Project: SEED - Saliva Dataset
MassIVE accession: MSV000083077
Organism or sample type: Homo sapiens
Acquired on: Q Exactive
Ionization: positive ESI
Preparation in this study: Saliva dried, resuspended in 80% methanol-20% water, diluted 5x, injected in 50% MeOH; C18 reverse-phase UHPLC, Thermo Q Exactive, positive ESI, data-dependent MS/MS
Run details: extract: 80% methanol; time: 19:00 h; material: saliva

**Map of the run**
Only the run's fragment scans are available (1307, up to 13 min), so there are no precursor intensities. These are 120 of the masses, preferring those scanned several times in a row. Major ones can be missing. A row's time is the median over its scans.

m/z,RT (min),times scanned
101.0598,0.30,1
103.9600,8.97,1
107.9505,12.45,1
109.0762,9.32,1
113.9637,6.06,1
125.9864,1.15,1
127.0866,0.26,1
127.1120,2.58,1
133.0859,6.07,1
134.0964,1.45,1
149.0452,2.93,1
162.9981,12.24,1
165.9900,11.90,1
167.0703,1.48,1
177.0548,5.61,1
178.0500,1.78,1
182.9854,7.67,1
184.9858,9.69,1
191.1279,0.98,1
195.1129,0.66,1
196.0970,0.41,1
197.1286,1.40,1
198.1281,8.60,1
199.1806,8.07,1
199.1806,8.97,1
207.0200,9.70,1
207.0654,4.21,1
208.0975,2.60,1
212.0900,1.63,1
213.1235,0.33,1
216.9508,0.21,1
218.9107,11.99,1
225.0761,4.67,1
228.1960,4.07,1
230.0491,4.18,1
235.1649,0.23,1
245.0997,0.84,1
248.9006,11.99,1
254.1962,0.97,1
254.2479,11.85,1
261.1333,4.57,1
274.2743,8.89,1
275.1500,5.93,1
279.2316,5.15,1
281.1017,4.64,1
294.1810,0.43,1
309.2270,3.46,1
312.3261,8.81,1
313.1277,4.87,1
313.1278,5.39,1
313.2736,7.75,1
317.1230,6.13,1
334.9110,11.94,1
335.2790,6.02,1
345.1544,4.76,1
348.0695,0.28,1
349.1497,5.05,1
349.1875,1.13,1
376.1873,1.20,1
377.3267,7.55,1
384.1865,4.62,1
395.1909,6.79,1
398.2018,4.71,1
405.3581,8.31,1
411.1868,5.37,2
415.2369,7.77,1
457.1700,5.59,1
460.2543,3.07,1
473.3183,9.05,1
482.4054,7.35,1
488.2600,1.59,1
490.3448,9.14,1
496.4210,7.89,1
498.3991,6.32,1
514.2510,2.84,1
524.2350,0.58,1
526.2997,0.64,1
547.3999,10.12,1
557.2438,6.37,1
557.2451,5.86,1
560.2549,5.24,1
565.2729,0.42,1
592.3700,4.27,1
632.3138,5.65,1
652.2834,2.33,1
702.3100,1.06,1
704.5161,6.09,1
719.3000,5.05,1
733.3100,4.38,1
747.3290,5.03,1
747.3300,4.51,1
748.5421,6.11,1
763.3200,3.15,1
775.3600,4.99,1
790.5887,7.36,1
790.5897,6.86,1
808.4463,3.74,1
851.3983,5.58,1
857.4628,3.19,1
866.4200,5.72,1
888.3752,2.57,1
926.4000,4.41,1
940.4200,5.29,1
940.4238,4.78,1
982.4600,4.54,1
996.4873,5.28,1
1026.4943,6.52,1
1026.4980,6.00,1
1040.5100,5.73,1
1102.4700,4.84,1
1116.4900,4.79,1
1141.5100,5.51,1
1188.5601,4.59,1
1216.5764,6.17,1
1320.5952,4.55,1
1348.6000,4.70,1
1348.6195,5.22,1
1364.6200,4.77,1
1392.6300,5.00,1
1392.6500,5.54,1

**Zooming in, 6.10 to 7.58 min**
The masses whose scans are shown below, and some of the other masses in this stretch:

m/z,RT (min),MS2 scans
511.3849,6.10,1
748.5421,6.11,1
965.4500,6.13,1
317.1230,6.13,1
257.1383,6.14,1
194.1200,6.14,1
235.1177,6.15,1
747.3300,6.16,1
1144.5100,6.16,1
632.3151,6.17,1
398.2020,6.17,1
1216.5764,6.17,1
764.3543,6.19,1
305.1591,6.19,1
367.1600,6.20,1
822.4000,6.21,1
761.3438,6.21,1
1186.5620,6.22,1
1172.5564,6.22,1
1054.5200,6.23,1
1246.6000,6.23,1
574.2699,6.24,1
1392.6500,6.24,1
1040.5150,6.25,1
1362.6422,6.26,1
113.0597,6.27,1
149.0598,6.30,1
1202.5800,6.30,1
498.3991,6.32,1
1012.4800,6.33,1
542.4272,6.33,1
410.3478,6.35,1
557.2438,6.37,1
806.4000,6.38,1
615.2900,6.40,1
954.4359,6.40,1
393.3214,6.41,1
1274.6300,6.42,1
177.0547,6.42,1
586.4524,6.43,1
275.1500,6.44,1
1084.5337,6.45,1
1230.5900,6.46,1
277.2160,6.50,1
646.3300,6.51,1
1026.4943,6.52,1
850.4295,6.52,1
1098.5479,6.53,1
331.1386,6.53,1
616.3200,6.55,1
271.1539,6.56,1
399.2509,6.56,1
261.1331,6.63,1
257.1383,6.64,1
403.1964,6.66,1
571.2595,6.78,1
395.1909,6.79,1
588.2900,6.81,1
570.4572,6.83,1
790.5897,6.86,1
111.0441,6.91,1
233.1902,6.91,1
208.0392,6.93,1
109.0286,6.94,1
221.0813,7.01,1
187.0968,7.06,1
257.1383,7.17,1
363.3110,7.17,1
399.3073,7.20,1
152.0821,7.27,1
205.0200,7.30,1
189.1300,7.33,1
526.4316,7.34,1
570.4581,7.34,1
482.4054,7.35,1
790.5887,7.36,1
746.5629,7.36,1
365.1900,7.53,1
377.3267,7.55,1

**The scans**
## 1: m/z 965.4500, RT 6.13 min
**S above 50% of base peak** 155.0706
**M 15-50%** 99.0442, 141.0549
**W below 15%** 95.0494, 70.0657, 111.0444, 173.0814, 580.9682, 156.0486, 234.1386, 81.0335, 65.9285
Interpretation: By mass alone: 155.0706 C8H11O3+, 141.0549 C7H9O3+, 111.0444 C6H7O2+, 99.0442 C5H7O2+, 95.0494 C6H7O+, 70.0657 C4H8N+.

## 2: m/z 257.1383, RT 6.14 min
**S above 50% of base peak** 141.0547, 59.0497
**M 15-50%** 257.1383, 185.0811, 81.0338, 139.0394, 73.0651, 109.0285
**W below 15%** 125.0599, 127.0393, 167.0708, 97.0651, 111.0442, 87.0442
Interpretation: Ranked ion formulas (unconfirmed): C13H21O5+, score 0.86. Top candidate: [M+H]+ of C13H20O5. Assuming C13H21O5+: fragment formulas: 185.0811 C9H13O4+, 167.0708 C9H11O3+, 141.0547 C7H9O3+, 139.0394 C7H7O3+, 127.0393 C6H7O3+, 125.0599 C7H9O2+, 111.0442 C6H7O2+, 109.0285 C6H5O2+, 97.0651 C6H9O+, 87.0442 C4H7O2+, 81.0338 C5H5O+, 73.0651 C4H9O+, 59.0497 C3H7O+.

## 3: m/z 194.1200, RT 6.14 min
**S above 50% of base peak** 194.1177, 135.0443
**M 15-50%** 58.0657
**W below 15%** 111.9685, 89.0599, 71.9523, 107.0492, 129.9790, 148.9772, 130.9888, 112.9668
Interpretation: Ion C11H16NO2+, likely [M+H]+ of C11H15NO2; structure open.
Assigned peaks: 194.1177 C11H16NO2+ (precursor); 135.0443 C8H7O2+ (loss of C3H9N); 107.0492 C7H7O+ (loss of C4H9NO); 58.0657 C3H8N+
Chance of each structure for C11H15NO2 [M+H]+: Butyl 4-aminobenzoate, CCCCOC(=O)c1ccc(N)cc1 0.34; pentyl pyridine-4-carboxylate, CCCCCOC(=O)c1ccncc1 0.04; other 0.62

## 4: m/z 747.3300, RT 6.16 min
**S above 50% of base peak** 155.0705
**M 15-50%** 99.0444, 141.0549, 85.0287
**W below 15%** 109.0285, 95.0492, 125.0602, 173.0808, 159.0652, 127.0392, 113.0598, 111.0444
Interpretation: Ion formula probably C31H55O20+. Another ion of the same compound would help confirm this.
Assigned peaks: 173.0808 C8H13O4+; 159.0652 C7H11O4+; 155.0705 C8H11O3+; 141.0549 C7H9O3+; 127.0392 C6H7O3+; 125.0602 C7H9O2+; 113.0598 C6H9O2+; 111.0444 C6H7O2+; 109.0285 C6H5O2+; 99.0444 C5H7O2+; 95.0492 C6H7O+; 85.0287 C4H5O2+

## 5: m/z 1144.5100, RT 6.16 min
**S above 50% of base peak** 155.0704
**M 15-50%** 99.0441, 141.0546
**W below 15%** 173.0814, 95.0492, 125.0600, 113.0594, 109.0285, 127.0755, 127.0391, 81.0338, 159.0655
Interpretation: By mass alone: 155.0704 C8H11O3+, 127.0755 C7H11O2+, 125.0600 C7H9O2+, 109.0285 C6H5O2+, 99.0441 C5H7O2+, 95.0492 C6H7O+.

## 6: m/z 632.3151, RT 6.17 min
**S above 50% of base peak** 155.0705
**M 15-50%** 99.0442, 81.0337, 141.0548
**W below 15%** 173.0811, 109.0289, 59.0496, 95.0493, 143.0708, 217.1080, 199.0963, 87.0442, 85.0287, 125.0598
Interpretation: Ion formula probably C26H50NO16+.
Assigned peaks: 217.1080 C10H17O5+; 199.0963 C10H15O4+; 173.0811 C8H13O4+; 155.0705 C8H11O3+; 143.0708 C7H11O3+; 141.0548 C7H9O3+; 125.0598 C7H9O2+; 109.0289 C6H5O2+; 99.0442 C5H7O2+; 95.0493 C6H7O+; 87.0442 C4H7O2+; 85.0287 C4H5O2+; 81.0337 C5H5O+; 59.0496 C3H7O+

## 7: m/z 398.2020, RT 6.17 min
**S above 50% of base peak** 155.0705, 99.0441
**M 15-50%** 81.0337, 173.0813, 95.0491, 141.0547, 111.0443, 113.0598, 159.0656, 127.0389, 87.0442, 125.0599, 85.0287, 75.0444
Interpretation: Ion C16H32NO10+, likely [M+NH4]+ of C16H28O10; structure open.
Assigned peaks: 173.0813 C8H13O4+; 159.0656 C7H11O4+; 155.0705 C8H11O3+; 141.0547 C7H9O3+; 127.0389 C6H7O3+; 125.0599 C7H9O2+; 113.0598 C6H9O2+; 111.0443 C6H7O2+; 99.0441 C5H7O2+; 95.0491 C6H7O+; 87.0442 C4H7O2+; 85.0287 C4H5O2+; 81.0337 C5H5O+; 75.0444 C3H7O2+

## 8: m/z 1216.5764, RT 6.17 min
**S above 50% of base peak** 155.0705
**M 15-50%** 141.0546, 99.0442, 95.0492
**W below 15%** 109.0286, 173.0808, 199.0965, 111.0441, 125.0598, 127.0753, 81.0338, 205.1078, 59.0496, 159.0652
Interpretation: By mass alone: 155.0705 C8H11O3+, 125.0598 C7H9O2+, 111.0441 C6H7O2+, 109.0286 C6H5O2+, 99.0442 C5H7O2+, 95.0492 C6H7O+, 81.0338 C5H5O+, 59.0496 C3H7O+.

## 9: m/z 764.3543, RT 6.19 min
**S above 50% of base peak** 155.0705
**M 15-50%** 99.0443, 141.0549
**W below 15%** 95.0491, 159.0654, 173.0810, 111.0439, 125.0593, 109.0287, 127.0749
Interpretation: Ion C31H58NO20+, likely [M+NH4]+ of C31H54O20; structure open.
Assigned peaks: 173.0810 C8H13O4+; 159.0654 C7H11O4+; 155.0705 C8H11O3+; 141.0549 C7H9O3+; 127.0749 C7H11O2+; 125.0593 C7H9O2+; 111.0439 C6H7O2+; 109.0287 C6H5O2+; 99.0443 C5H7O2+; 95.0491 C6H7O+

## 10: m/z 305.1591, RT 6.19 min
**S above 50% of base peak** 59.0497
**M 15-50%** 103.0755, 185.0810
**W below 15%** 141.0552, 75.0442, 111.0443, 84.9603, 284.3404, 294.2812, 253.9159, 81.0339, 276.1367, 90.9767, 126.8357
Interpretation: Ranked ion formulas (unconfirmed): C14H25O7+, score 0.54. Top candidate: [M+H]+ of C14H24O7. Assuming C14H25O7+: assigned ions: 185.0810 C9H13O4+, 141.0552 C7H9O3+, 111.0443 C6H7O2+, 103.0755 C5H11O2+, 81.0339 C5H5O+, 75.0442 C3H7O2+, 59.0497 C3H7O+.

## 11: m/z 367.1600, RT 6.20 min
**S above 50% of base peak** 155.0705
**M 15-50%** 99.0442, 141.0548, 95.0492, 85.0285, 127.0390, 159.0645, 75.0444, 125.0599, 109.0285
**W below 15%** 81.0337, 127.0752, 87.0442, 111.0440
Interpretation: Ion formula probably C15H27O10+.
Assigned peaks: 159.0645 C7H11O4+; 155.0705 C8H11O3+; 141.0548 C7H9O3+; 127.0752 C7H11O2+; 127.0390 C6H7O3+; 125.0599 C7H9O2+; 111.0440 C6H7O2+; 109.0285 C6H5O2+; 99.0442 C5H7O2+; 95.0492 C6H7O+; 87.0442 C4H7O2+; 85.0285 C4H5O2+; 81.0337 C5H5O+; 75.0444 C3H7O2+

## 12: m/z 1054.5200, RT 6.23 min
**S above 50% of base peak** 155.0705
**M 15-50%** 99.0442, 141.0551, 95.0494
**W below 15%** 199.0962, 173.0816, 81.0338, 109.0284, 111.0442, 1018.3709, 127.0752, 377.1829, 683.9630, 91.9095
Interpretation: By mass alone: 155.0705 C8H11O3+, 141.0551 C7H9O3+, 111.0442 C6H7O2+, 99.0442 C5H7O2+, 95.0494 C6H7O+, 81.0338 C5H5O+.

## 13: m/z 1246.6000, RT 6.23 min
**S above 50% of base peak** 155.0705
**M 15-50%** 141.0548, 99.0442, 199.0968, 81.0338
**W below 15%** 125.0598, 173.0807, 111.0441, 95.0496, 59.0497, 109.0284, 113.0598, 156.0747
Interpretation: By mass alone: 155.0705 C8H11O3+, 141.0548 C7H9O3+, 125.0598 C7H9O2+, 113.0598 C6H9O2+, 111.0441 C6H7O2+, 109.0284 C6H5O2+, 99.0442 C5H7O2+, 95.0496 C6H7O+, 81.0338 C5H5O+, 59.0497 C3H7O+.

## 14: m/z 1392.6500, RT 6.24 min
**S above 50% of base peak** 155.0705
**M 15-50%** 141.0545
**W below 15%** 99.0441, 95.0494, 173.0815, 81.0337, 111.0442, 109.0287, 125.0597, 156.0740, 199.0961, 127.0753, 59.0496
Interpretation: By mass alone: 155.0705 C8H11O3+, 111.0442 C6H7O2+, 109.0287 C6H5O2+, 99.0441 C5H7O2+, 95.0494 C6H7O+, 81.0337 C5H5O+.

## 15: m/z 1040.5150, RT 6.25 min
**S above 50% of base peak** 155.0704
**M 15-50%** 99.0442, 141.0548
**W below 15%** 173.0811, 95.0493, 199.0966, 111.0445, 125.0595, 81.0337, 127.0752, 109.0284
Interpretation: By mass alone: 155.0704 C8H11O3+, 141.0548 C7H9O3+, 111.0445 C6H7O2+, 99.0442 C5H7O2+, 95.0493 C6H7O+, 81.0337 C5H5O+.

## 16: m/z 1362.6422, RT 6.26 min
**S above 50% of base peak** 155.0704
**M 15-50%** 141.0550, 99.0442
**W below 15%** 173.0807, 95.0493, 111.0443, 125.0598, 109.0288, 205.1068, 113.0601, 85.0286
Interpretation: By mass alone: 155.0704 C8H11O3+, 141.0550 C7H9O3+, 125.0598 C7H9O2+, 113.0601 C6H9O2+, 111.0443 C6H7O2+, 109.0288 C6H5O2+, 99.0442 C5H7O2+, 95.0493 C6H7O+, 85.0286 C4H5O2+.

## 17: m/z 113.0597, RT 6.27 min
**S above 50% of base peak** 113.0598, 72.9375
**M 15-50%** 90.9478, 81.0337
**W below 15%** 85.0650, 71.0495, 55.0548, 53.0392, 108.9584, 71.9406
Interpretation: Ion C6H9O2+, likely [M+H]+ of C6H8O2; structure open.

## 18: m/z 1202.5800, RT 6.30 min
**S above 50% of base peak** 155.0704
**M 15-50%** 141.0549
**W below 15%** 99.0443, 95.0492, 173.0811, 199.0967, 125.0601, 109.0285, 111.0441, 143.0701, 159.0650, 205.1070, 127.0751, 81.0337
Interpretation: By mass alone: 155.0704 C8H11O3+, 141.0549 C7H9O3+, 125.0601 C7H9O2+, 111.0441 C6H7O2+, 109.0285 C6H5O2+, 99.0443 C5H7O2+, 95.0492 C6H7O+.

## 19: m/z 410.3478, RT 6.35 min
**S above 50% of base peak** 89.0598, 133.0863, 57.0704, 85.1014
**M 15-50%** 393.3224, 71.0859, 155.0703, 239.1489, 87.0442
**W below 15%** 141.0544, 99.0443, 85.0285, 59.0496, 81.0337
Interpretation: Tentatively 2-[2-[2-[2-(2-undecoxyethoxy)ethoxy]ethoxy]ethoxy]ethanol, CCCCCCCCCCCOCCOCCOCCOCCOCCO or a related isomer (C21H44O6, [M+NH4]+). Likely class: Organooxygen compounds.
Assigned peaks: 393.3224 C21H45O6+ (loss of NH3); 239.1489 C10H23O6+; 155.0703 C8H11O3+; 141.0544 C7H9O3+; 99.0443 C5H7O2+; 87.0442 C4H7O2+; 85.1014 C6H13+; 85.0285 C4H5O2+; 81.0337 C5H5O+; 71.0859 C5H11+; 59.0496 C3H7O+; 57.0704 C4H9+

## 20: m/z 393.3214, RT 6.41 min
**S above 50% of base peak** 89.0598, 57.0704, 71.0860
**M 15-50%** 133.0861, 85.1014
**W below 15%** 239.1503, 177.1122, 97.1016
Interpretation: Appears at about the same time as scan 19, and the two masses fit one molecule, C21H44O6, as [M+NH4]+ there and [M+H]+ here. The ion is then C21H45O6+.
Assigned peaks: 239.1503 C10H23O6+; 97.1016 C7H13+; 85.1014 C6H13+; 71.0860 C5H11+; 57.0704 C4H9+

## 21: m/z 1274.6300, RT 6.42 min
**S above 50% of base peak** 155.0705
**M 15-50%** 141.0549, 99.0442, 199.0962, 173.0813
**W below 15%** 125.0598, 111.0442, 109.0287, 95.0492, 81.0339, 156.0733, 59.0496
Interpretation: By mass alone: 155.0705 C8H11O3+, 141.0549 C7H9O3+, 125.0598 C7H9O2+, 111.0442 C6H7O2+, 109.0287 C6H5O2+, 99.0442 C5H7O2+, 95.0492 C6H7O+, 81.0339 C5H5O+.

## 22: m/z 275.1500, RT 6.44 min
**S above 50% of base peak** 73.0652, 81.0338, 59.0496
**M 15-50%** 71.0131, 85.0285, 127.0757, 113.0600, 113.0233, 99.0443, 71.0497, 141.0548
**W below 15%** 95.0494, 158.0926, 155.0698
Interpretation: Ranked ion formulas (unconfirmed): C13H23O6+, score 0.54; C14H19N4O2+, score 0.10. Top candidate: [M+H]+ of C13H22O6. Assuming C13H23O6+: fragments: 155.0698 C8H11O3+, 141.0548 C7H9O3+, 127.0757 C7H11O2+, 113.0600 C6H9O2+, 113.0233 C5H5O3+, 99.0443 C5H7O2+, 95.0494 C6H7O+, 85.0285 C4H5O2+, 81.0338 C5H5O+, 73.0652 C4H9O+, 71.0497 C4H7O+, 71.0131 C3H3O2+, 59.0496 C3H7O+.

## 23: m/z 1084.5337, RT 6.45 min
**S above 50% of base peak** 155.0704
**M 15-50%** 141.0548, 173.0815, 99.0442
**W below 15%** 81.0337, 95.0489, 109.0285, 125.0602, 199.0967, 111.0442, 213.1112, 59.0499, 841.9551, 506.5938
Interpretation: By mass alone: 155.0704 C8H11O3+, 141.0548 C7H9O3+, 125.0602 C7H9O2+, 111.0442 C6H7O2+, 109.0285 C6H5O2+, 99.0442 C5H7O2+, 81.0337 C5H5O+, 59.0499 C3H7O+.

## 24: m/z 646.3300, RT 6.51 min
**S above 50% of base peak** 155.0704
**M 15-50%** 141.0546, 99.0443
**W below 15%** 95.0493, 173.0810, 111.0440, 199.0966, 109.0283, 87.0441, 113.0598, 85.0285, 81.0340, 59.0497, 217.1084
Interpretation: Ion formula probably C27H52NO16+.
Assigned peaks: 217.1084 C10H17O5+; 199.0966 C10H15O4+; 173.0810 C8H13O4+; 155.0704 C8H11O3+; 141.0546 C7H9O3+; 113.0598 C6H9O2+; 111.0440 C6H7O2+; 109.0283 C6H5O2+; 99.0443 C5H7O2+; 95.0493 C6H7O+; 87.0441 C4H7O2+; 85.0285 C4H5O2+; 81.0340 C5H5O+; 59.0497 C3H7O+

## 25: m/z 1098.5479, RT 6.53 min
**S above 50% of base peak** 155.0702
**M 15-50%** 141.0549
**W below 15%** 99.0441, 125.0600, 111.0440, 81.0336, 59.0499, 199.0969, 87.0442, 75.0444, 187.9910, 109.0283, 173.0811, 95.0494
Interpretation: By mass alone: 141.0549 C7H9O3+, 125.0600 C7H9O2+, 99.0441 C5H7O2+, 95.0494 C6H7O+, 87.0442 C4H7O2+, 81.0336 C5H5O+, 75.0444 C3H7O2+, 59.0499 C3H7O+.

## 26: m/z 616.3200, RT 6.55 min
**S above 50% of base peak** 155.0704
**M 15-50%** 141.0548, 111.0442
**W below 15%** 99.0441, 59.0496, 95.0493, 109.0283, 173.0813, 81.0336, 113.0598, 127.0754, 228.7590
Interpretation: Ion C26H50NO15+, likely [M+NH4]+ of C26H46O15; structure open.
Assigned peaks: 173.0813 C8H13O4+; 155.0704 C8H11O3+; 141.0548 C7H9O3+; 127.0754 C7H11O2+; 113.0598 C6H9O2+; 111.0442 C6H7O2+; 109.0283 C6H5O2+; 99.0441 C5H7O2+; 95.0493 C6H7O+; 81.0336 C5H5O+; 59.0496 C3H7O+

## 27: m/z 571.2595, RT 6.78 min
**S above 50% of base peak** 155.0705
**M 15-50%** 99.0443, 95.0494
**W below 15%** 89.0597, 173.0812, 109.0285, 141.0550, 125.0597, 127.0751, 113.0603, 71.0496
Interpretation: Ion formula probably C24H43O15+.
Assigned peaks: 173.0812 C8H13O4+; 155.0705 C8H11O3+; 141.0550 C7H9O3+; 127.0751 C7H11O2+; 125.0597 C7H9O2+; 113.0603 C6H9O2+; 109.0285 C6H5O2+; 99.0443 C5H7O2+; 95.0494 C6H7O+; 89.0597 C4H9O2+; 71.0496 C4H7O+

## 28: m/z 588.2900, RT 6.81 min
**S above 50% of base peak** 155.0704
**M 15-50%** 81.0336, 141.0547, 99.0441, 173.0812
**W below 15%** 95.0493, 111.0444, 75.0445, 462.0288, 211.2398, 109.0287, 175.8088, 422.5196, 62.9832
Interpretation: Ion formula probably C24H46NO15+.
Assigned peaks: 173.0812 C8H13O4+; 155.0704 C8H11O3+; 141.0547 C7H9O3+; 111.0444 C6H7O2+; 109.0287 C6H5O2+; 99.0441 C5H7O2+; 95.0493 C6H7O+; 81.0336 C5H5O+; 75.0445 C3H7O2+

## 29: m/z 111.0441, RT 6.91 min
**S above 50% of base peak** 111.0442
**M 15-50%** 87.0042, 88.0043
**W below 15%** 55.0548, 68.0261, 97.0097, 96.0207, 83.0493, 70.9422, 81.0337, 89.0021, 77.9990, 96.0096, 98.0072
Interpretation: Ion C6H7O2+, likely [M+H]+ of C6H6O2; structure open.

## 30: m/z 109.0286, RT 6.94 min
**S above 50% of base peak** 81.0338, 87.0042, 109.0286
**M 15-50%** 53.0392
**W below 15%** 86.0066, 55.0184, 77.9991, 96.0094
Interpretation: Ion formula C6H5O2+; adduct and structure open.
Assigned peaks: 109.0286 C6H5O2+ (precursor); 81.0338 C5H5O+ (loss of CO); 55.0184 C3H3O+ (loss of C3H2O); 53.0392 C4H5+ (loss of C2O2)

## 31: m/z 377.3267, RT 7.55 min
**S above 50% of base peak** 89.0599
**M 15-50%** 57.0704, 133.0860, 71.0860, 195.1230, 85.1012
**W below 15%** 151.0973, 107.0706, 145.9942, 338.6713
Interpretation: Tentatively 2-[2-[2-(2-tridecoxyethoxy)ethoxy]ethoxy]ethanol, CCCCCCCCCCCCCOCCOCCOCCOCCO or a related isomer (C21H44O5, [M+H]+). Likely class: Organooxygen compounds.
Assigned peaks: 195.1230 C8H19O5+; 151.0973 C6H15O4+; 107.0706 C4H11O3+; 85.1012 C6H13+; 71.0860 C5H11+; 57.0704 C4H9+

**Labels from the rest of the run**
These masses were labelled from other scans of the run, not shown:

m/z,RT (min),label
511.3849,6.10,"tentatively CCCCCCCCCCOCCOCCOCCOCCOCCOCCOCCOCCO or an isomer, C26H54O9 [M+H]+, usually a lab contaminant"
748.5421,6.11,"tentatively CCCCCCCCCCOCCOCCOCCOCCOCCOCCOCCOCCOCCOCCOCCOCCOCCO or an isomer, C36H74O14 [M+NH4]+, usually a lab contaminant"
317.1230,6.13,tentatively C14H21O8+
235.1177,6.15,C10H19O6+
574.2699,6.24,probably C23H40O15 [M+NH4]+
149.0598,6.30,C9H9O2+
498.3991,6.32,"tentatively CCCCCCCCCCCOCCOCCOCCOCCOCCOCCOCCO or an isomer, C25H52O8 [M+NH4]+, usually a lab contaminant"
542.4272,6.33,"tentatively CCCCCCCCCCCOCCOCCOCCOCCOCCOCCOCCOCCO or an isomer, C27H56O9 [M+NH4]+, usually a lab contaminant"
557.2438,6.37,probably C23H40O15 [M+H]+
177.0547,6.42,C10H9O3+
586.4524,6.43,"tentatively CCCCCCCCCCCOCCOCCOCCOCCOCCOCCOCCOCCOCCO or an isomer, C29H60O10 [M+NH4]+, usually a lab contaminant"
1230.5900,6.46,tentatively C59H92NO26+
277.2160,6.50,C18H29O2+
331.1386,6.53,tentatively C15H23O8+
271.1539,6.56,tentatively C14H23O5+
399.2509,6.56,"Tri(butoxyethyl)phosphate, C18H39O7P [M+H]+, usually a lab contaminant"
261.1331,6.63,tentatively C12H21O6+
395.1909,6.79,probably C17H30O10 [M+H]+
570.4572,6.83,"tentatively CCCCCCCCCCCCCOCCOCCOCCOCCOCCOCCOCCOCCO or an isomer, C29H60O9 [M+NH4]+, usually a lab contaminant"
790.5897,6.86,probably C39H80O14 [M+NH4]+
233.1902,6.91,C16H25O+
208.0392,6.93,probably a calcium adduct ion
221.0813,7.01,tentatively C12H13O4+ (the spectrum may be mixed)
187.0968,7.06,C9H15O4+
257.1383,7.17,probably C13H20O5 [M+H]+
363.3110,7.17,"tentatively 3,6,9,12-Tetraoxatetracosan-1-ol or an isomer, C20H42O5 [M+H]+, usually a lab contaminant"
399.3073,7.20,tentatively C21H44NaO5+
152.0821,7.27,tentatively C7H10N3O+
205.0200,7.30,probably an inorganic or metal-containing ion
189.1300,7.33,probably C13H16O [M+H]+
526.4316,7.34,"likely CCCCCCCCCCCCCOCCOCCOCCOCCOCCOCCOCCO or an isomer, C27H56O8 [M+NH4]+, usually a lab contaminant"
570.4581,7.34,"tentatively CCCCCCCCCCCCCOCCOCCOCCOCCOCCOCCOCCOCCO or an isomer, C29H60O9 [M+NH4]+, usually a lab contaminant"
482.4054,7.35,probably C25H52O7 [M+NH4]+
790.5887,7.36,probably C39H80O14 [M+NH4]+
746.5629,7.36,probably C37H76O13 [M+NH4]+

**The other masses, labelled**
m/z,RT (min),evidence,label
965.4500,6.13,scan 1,unknown
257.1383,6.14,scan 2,unknown
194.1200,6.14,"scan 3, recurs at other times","probably C11H15NO2 [M+H]+ (perhaps background, or a peak's tail)"
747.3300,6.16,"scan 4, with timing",probably [M+H]+ of the molecule that gives 764.3543 (C31H54O20)
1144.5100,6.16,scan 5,unknown
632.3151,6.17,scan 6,tentatively C26H50NO16+
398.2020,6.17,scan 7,probably C16H28O10 [M+NH4]+
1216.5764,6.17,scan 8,unknown
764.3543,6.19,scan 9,probably C31H54O20 [M+NH4]+
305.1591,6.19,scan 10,unknown
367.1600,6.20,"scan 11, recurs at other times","tentatively C15H27O10+ (perhaps background, or a peak's tail)"
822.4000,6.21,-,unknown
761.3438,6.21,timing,probably [2M+H]+ of the molecule that gives 398.2020 (C16H28O10)
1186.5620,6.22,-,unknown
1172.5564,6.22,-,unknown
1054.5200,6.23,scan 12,unknown
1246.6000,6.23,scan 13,unknown
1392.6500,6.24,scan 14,unknown
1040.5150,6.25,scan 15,unknown
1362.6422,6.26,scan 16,unknown
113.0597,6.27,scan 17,probably C6H8O2 [M+H]+
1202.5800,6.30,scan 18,unknown
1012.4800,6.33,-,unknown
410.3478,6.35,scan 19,"tentatively 2-[2-[2-[2-(2-undecoxyethoxy)ethoxy]ethoxy]ethoxy]ethanol or an isomer, C21H44O6 [M+NH4]+, usually a lab contaminant"
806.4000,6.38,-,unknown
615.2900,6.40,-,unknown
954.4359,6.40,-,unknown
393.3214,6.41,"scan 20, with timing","probably [M+H]+ of the molecule that gives 410.3478 (C21H44O6), usually a lab contaminant"
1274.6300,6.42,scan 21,unknown
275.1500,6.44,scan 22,unknown
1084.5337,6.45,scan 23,unknown
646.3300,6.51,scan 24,tentatively C27H52NO16+
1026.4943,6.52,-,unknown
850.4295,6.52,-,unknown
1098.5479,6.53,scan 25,unknown
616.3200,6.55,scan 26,probably C26H46O15 [M+NH4]+
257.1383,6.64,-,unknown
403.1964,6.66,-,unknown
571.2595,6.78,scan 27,tentatively C24H43O15+
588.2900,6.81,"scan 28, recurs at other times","tentatively C24H46NO15+ (perhaps background, or a peak's tail)"
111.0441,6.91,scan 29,probably C6H6O2 [M+H]+
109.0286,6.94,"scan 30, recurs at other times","C6H5O2+ (perhaps background, or a peak's tail)"
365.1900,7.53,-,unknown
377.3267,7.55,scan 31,"tentatively 2-[2-[2-(2-tridecoxyethoxy)ethoxy]ethoxy]ethanol or an isomer, C21H44O5 [M+H]+, usually a lab contaminant"

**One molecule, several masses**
- At 6.17 min, 2 masses probably come from one molecule, C16H28O10: 398.2020 [M+NH4]+ and 761.3438 [2M+H]+.
- At 6.19 min, 2 masses probably come from one molecule, C31H54O20: 764.3543 [M+NH4]+ and 747.3300 [M+H]+.
- At 6.35 min, 2 masses probably come from one molecule, tentatively 2-[2-[2-[2-(2-undecoxyethoxy)ethoxy]ethoxy]ethoxy]ethanol or an isomer (C21H44O6), usually a lab contaminant: 410.3478 [M+NH4]+ and 393.3214 [M+H]+.